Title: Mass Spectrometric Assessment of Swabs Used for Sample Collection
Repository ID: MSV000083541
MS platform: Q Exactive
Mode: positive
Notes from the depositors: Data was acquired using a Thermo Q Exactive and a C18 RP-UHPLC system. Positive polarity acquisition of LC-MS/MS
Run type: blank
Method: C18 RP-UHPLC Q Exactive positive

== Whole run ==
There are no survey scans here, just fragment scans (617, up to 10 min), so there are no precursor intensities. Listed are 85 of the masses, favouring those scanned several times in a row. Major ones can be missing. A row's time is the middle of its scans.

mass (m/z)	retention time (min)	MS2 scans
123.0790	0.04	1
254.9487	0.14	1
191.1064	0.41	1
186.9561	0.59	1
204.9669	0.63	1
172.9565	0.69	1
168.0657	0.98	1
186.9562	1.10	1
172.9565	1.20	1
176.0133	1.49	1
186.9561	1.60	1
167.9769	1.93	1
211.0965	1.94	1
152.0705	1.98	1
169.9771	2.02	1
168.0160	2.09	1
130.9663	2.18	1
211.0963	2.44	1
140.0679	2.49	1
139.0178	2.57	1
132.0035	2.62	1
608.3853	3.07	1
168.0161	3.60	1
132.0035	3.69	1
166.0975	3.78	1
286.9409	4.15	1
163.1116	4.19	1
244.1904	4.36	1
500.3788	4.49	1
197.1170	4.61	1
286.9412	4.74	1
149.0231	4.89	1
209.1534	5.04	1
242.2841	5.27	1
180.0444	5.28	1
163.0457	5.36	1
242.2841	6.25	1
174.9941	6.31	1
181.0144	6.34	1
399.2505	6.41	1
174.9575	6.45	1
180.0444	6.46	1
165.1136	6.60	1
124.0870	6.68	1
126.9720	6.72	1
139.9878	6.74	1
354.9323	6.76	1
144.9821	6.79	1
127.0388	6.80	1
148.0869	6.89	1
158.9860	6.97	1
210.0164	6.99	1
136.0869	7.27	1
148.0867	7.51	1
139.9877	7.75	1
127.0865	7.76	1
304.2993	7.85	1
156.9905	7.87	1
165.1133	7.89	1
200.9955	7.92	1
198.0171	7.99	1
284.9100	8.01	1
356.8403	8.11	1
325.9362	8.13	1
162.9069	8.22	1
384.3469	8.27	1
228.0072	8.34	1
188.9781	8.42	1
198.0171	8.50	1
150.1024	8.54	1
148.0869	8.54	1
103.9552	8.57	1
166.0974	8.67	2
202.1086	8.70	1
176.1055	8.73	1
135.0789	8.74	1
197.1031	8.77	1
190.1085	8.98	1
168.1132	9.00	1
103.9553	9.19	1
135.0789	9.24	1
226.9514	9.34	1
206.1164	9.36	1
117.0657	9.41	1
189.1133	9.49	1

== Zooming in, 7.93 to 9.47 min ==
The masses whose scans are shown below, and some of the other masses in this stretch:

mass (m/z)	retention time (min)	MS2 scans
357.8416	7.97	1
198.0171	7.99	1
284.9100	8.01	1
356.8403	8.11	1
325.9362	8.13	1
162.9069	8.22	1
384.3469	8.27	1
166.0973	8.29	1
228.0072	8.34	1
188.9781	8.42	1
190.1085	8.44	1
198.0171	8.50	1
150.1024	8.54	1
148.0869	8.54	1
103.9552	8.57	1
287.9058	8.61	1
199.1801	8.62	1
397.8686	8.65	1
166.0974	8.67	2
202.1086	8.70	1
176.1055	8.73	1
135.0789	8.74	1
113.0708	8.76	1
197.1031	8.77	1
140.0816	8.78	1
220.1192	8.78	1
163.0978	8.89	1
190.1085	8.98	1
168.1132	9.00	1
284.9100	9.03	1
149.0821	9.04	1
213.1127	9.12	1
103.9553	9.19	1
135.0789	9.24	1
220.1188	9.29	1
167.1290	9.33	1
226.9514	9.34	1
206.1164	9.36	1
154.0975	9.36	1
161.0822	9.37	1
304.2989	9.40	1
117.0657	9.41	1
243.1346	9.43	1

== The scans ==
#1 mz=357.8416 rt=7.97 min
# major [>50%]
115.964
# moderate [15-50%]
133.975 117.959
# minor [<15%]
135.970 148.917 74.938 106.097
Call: Reads as inorganic or metal-containing ion. Estimated probability 0.80.

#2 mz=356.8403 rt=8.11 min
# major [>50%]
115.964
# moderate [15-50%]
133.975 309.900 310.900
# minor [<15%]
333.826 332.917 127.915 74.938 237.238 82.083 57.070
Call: Reads as inorganic or metal-containing ion. Estimated probability 0.80.

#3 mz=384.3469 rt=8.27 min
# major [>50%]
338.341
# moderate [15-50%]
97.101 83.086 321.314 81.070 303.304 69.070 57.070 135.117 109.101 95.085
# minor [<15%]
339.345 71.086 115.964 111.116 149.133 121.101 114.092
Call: C23H46NO3+; most likely C23H45NO3 as [M+H]+. No structure assigned. Estimated probability 0.94.
Peak formulas, by exact mass:
- 338.341 = C22H44NO+ (CH2O2 lost)
- 321.314 = C22H41O+ (CH5NO2 lost)
- 303.304 = C22H39+
- 149.133 = C11H17+
- 135.117 = C10H15+
- 121.101 = C9H13+
- 114.092 = C6H12NO+
- 111.116 = C8H15+
- 109.101 = C8H13+
- 97.101 = C7H13+
- 95.085 = C7H11+
- 83.086 = C6H11+
- 81.070 = C6H9+
- 71.086 = C5H11+
- 69.070 = C5H9+
- 57.070 = C4H9+
Chance of each structure for C23H45NO3 [M+H]+:
- 23-amino-23-oxotricosanoic acid, NC(=O)CCCCCCCCCCCCCCCCCCCCCC(=O)O, p=0.14
- none of these, p=0.86

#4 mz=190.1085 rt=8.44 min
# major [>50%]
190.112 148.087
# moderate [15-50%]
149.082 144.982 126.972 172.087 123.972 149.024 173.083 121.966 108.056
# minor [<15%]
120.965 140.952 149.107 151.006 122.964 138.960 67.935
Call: Neutral losses: NH3 to 173.083. No formula scored well. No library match.

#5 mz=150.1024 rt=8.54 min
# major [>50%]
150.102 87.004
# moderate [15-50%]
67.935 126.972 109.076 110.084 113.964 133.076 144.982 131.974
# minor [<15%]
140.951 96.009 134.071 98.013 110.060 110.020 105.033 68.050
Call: Best ion formula, uncertain: C8H12N3+. This ion alone may not settle the call.

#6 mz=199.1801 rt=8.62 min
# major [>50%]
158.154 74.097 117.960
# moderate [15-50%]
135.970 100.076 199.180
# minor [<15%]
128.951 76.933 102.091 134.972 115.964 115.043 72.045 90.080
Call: Ion formula C11H23N2O+; adduct and structure open. Estimated probability 1.00.
Peak formulas, by exact mass:
- 199.180 = C11H23N2O+ precursor
- 158.154 = C9H20NO+ (C2H3N lost)
- 102.091 = C5H12NO+ (C6H11N lost)
- 100.076 = C5H10NO+ (C6H13N lost)
- 74.097 = C4H12N+
- 72.045 = C3H6NO+

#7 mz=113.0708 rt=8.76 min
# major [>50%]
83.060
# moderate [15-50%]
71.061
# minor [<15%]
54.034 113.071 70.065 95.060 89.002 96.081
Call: C5H9N2O+; most likely C5H8N2O as [M+H]+. No structure assigned. Estimated probability 0.76.
Peak formulas, by exact mass:
- 113.071 = C5H9N2O+ precursor
- 83.060 = C4H7N2+ (CH2O lost)
- 71.061 = C3H7N2+ (C2H2O lost)
- 70.065 = C4H8N+ (HNCO lost)
- 54.034 = C3H4N+ (C2H5NO lost)

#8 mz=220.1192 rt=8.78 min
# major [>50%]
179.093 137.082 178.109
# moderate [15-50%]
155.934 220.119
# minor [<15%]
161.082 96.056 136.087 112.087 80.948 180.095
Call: Ion formula C10H14N5O+; adduct and structure open. Estimated probability 0.99.
Peak formulas, by exact mass:
- 220.119 = C10H14N5O+ precursor
- 179.093 = C8H11N4O+ (C2H3N lost)
- 178.109 = C8H12N5+ (C2H2O lost)
- 161.082 = C8H9N4+ (C2H5NO lost)
- 137.082 = C6H9N4+ (C4H5NO lost)
- 136.087 = C7H10N3+ (C3H4N2O lost)
- 112.087 = C5H10N3+
- 96.056 = C4H6N3+

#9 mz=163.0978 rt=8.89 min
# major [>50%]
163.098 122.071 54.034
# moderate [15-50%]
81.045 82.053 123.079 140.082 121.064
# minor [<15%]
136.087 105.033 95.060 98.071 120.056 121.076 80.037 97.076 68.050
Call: Ion formula C8H11N4+; adduct and structure open. Estimated probability 1.00.
Peak formulas, by exact mass:
- 163.098 = C8H11N4+ precursor
- 136.087 = C7H10N3+ (HCN lost)
- 123.079 = C6H9N3+•
- 122.071 = C6H8N3+ (C2H3N lost)
- 121.076 = C7H9N2+ (CH2N2 lost)
- 121.064 = C6H7N3+•
- 120.056 = C6H6N3+ (C2H5N lost)
- 98.071 = C4H8N3+ (C4H3N lost)
- 97.076 = C5H9N2+ (C3H2N2 lost)
- 95.060 = C5H7N2+ (C3H4N2 lost)
- 81.045 = C4H5N2+ (C4H6N2 lost)
- 54.034 = C3H4N+

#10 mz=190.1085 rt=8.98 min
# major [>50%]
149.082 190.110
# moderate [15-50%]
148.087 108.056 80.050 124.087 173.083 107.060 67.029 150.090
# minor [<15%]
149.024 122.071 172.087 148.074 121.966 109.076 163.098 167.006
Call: Ion formula C9H12N5+; adduct and structure open. Estimated probability 0.97.
Peak formulas, by exact mass:
- 190.110 = C9H12N5+ precursor
- 173.083 = C9H9N4+ (NH3 lost)
- 150.090 = C7H10N4+•
- 149.082 = C7H9N4+ (C2H3N lost)
- 148.087 = C8H10N3+ (CH2N2 lost)
- 124.087 = C6H10N3+ (C3H2N2 lost)
- 122.071 = C6H8N3+ (C3H4N2 lost)
- 109.076 = C6H9N2+ (C3H3N3 lost)
- 108.056 = C5H6N3+ (C4H6N2 lost)
- 107.060 = C6H7N2+ (C3H5N3 lost)
- 80.050 = C5H6N+
- 67.029 = C3H3N2+

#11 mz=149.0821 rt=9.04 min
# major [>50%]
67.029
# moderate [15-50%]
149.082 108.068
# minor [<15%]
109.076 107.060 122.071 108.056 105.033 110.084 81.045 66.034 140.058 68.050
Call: Ion formula C7H9N4+; adduct and structure open. Estimated probability 1.00.
Peak formulas, by exact mass:
- 149.082 = C7H9N4+ precursor
- 122.071 = C6H8N3+ (HCN lost)
- 109.076 = C6H9N2+ (CN2 lost)
- 108.068 = C6H8N2+•
- 108.056 = C5H6N3+ (C2H3N lost)
- 107.060 = C6H7N2+ (CH2N2 lost)
- 67.029 = C3H3N2+ (C4H6N2 lost)

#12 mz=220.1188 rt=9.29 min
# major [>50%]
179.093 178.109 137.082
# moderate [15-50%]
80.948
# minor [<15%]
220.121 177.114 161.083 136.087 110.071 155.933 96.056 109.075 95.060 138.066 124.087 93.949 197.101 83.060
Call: Ion formula C10H14N5O+; adduct and structure open. Estimated probability 0.99.
Peak formulas, by exact mass:
- 220.121 = C10H14N5O+ precursor
- 179.093 = C8H11N4O+ (C2H3N lost)
- 178.109 = C8H12N5+ (C2H2O lost)
- 161.083 = C8H9N4+ (C2H5NO lost)
- 138.066 = C6H8N3O+ (C4H6N2 lost)
- 137.082 = C6H9N4+ (C4H5NO lost)
- 136.087 = C7H10N3+ (C3H4N2O lost)
- 124.087 = C6H10N3+ (C4H4N2O lost)
- 110.071 = C5H8N3+
- 109.075 = C6H9N2+
- 96.056 = C4H6N3+
- 95.060 = C5H7N2+
- 83.060 = C4H7N2+

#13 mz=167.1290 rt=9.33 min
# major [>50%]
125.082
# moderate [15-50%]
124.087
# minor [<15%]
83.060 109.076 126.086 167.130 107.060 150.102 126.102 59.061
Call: Ion formula C8H15N4+; adduct and structure open. Estimated probability 1.00.
Peak formulas, by exact mass:
- 167.130 = C8H15N4+ precursor
- 125.082 = C5H9N4+ (C3H6 lost)
- 124.087 = C6H10N3+ (C2H5N lost)
- 109.076 = C6H9N2+ (C2H6N2 lost)
- 83.060 = C4H7N2+ (C4H8N2 lost)

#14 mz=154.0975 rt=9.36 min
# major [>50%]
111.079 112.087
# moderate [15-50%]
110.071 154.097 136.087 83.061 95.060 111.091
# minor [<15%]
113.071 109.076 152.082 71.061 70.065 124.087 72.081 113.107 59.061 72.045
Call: C7H12N3O+; most likely C7H11N3O as [M+H]+. No structure assigned. Estimated probability 0.78.
Peak formulas, by exact mass:
- 154.097 = C7H12N3O+ precursor
- 136.087 = C7H10N3+ (H2O lost)
- 124.087 = C6H10N3+ (CH2O lost)
- 113.071 = C5H9N2O+ (C2H3N lost)
- 112.087 = C5H10N3+ (C2H2O lost)
- 111.091 = C6H11N2+ (HNCO lost)
- 110.071 = C5H8N3+ (C2H4O lost)
- 109.076 = C6H9N2+ (CH3NO lost)
- 95.060 = C5H7N2+ (C2H5NO lost)
- 83.061 = C4H7N2+ (C3H5NO lost)
- 72.081 = C4H10N+ (C3H2N2O lost)
- 72.045 = C3H6NO+ (C4H6N2 lost)
- 71.061 = C3H7N2+ (C4H5NO lost)
- 70.065 = C4H8N+ (C3H4N2O lost)
- 59.061 = C2H7N2+ (C5H5NO lost)
Chance of each structure for C7H11N3O [M+H]+:
- N-Acetylhistamine, CC(=O)NCCc1c[nH]cn1, p=0.50
- none of these, p=0.50

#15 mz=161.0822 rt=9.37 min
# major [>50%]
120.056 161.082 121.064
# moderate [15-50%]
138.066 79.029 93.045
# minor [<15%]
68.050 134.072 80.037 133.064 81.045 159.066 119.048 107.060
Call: Ion formula C8H9N4+; adduct and structure open. Estimated probability 1.00.
Peak formulas, by exact mass:
- 161.082 = C8H9N4+ precursor
- 134.072 = C7H8N3+ (HCN lost)
- 121.064 = C6H7N3+•
- 120.056 = C6H6N3+ (C2H3N lost)
- 93.045 = C5H5N2+ (C3H4N2 lost)
- 81.045 = C4H5N2+ (C4H4N2 lost)
- 79.029 = C4H3N2+ (C4H6N2 lost)
- 68.050 = C4H6N+ (C4H3N3 lost)

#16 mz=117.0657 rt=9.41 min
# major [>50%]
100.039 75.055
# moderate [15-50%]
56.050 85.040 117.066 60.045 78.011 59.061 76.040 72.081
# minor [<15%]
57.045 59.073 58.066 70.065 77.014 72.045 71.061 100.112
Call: C4H9N2O2+; most likely C4H8N2O2 as [M+H]+. No structure assigned. Estimated probability 0.89.
Peak formulas, by exact mass:
- 117.066 = C4H9N2O2+ precursor
- 100.039 = C4H6NO2+ (NH3 lost)
- 85.040 = C3H5N2O+ (CH4O lost)
- 76.040 = C2H6NO2+ (C2H3N lost)
- 75.055 = C2H7N2O+ (C2H2O lost)
- 72.045 = C3H6NO+ (CH3NO lost)
- 60.045 = C2H6NO+ (C2H3NO lost)
- 59.061 = C2H7N2+ (C2H2O2 lost)
- 58.066 = C3H8N+ (CHNO2 lost)
- 57.045 = C2H5N2+ (C2H4O2 lost)
- 56.050 = C3H6N+ (CH3NO2 lost)

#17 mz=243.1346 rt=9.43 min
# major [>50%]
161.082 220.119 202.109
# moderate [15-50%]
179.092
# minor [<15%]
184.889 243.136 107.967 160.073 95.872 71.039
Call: Ion formula C12H15N6+; adduct and structure open. This ion alone may not settle the call. Estimated probability 0.91.
Peak formulas, by exact mass:
- 243.136 = C12H15N6+ precursor
- 202.109 = C10H12N5+ (C2H3N lost)
- 161.082 = C8H9N4+ (C4H6N2 lost)

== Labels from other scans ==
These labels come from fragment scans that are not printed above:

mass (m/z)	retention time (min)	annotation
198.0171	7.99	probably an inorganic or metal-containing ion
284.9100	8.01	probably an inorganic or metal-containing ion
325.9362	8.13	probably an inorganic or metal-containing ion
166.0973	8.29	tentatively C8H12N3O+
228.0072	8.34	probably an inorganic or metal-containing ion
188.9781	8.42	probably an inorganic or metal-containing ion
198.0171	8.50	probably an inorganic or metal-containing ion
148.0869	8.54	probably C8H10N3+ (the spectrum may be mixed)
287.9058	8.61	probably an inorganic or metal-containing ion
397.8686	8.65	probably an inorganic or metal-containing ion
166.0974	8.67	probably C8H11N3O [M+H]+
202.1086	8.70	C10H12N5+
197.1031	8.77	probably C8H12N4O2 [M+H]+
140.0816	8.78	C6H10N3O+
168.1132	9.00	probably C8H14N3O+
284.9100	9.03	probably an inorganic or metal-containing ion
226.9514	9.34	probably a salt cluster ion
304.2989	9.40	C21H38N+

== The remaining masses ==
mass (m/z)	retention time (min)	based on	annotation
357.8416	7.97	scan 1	probably an inorganic or metal-containing ion
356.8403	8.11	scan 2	probably an inorganic or metal-containing ion
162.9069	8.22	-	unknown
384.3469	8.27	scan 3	probably C23H45NO3 [M+H]+
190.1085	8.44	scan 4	unknown
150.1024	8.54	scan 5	tentatively C8H12N3+
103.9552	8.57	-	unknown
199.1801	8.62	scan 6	C11H23N2O+
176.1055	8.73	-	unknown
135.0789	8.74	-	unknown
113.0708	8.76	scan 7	probably C5H8N2O [M+H]+
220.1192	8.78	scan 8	C10H14N5O+
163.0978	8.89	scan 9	C8H11N4+
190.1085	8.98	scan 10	C9H12N5+
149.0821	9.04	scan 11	C7H9N4+
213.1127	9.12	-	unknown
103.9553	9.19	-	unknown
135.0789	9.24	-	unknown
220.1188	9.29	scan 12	C10H14N5O+
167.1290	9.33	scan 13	C8H15N4+
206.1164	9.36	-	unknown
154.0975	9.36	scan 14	probably C7H11N3O [M+H]+
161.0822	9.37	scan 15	C8H9N4+
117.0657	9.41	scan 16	probably C4H8N2O2 [M+H]+
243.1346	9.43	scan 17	probably C12H15N6+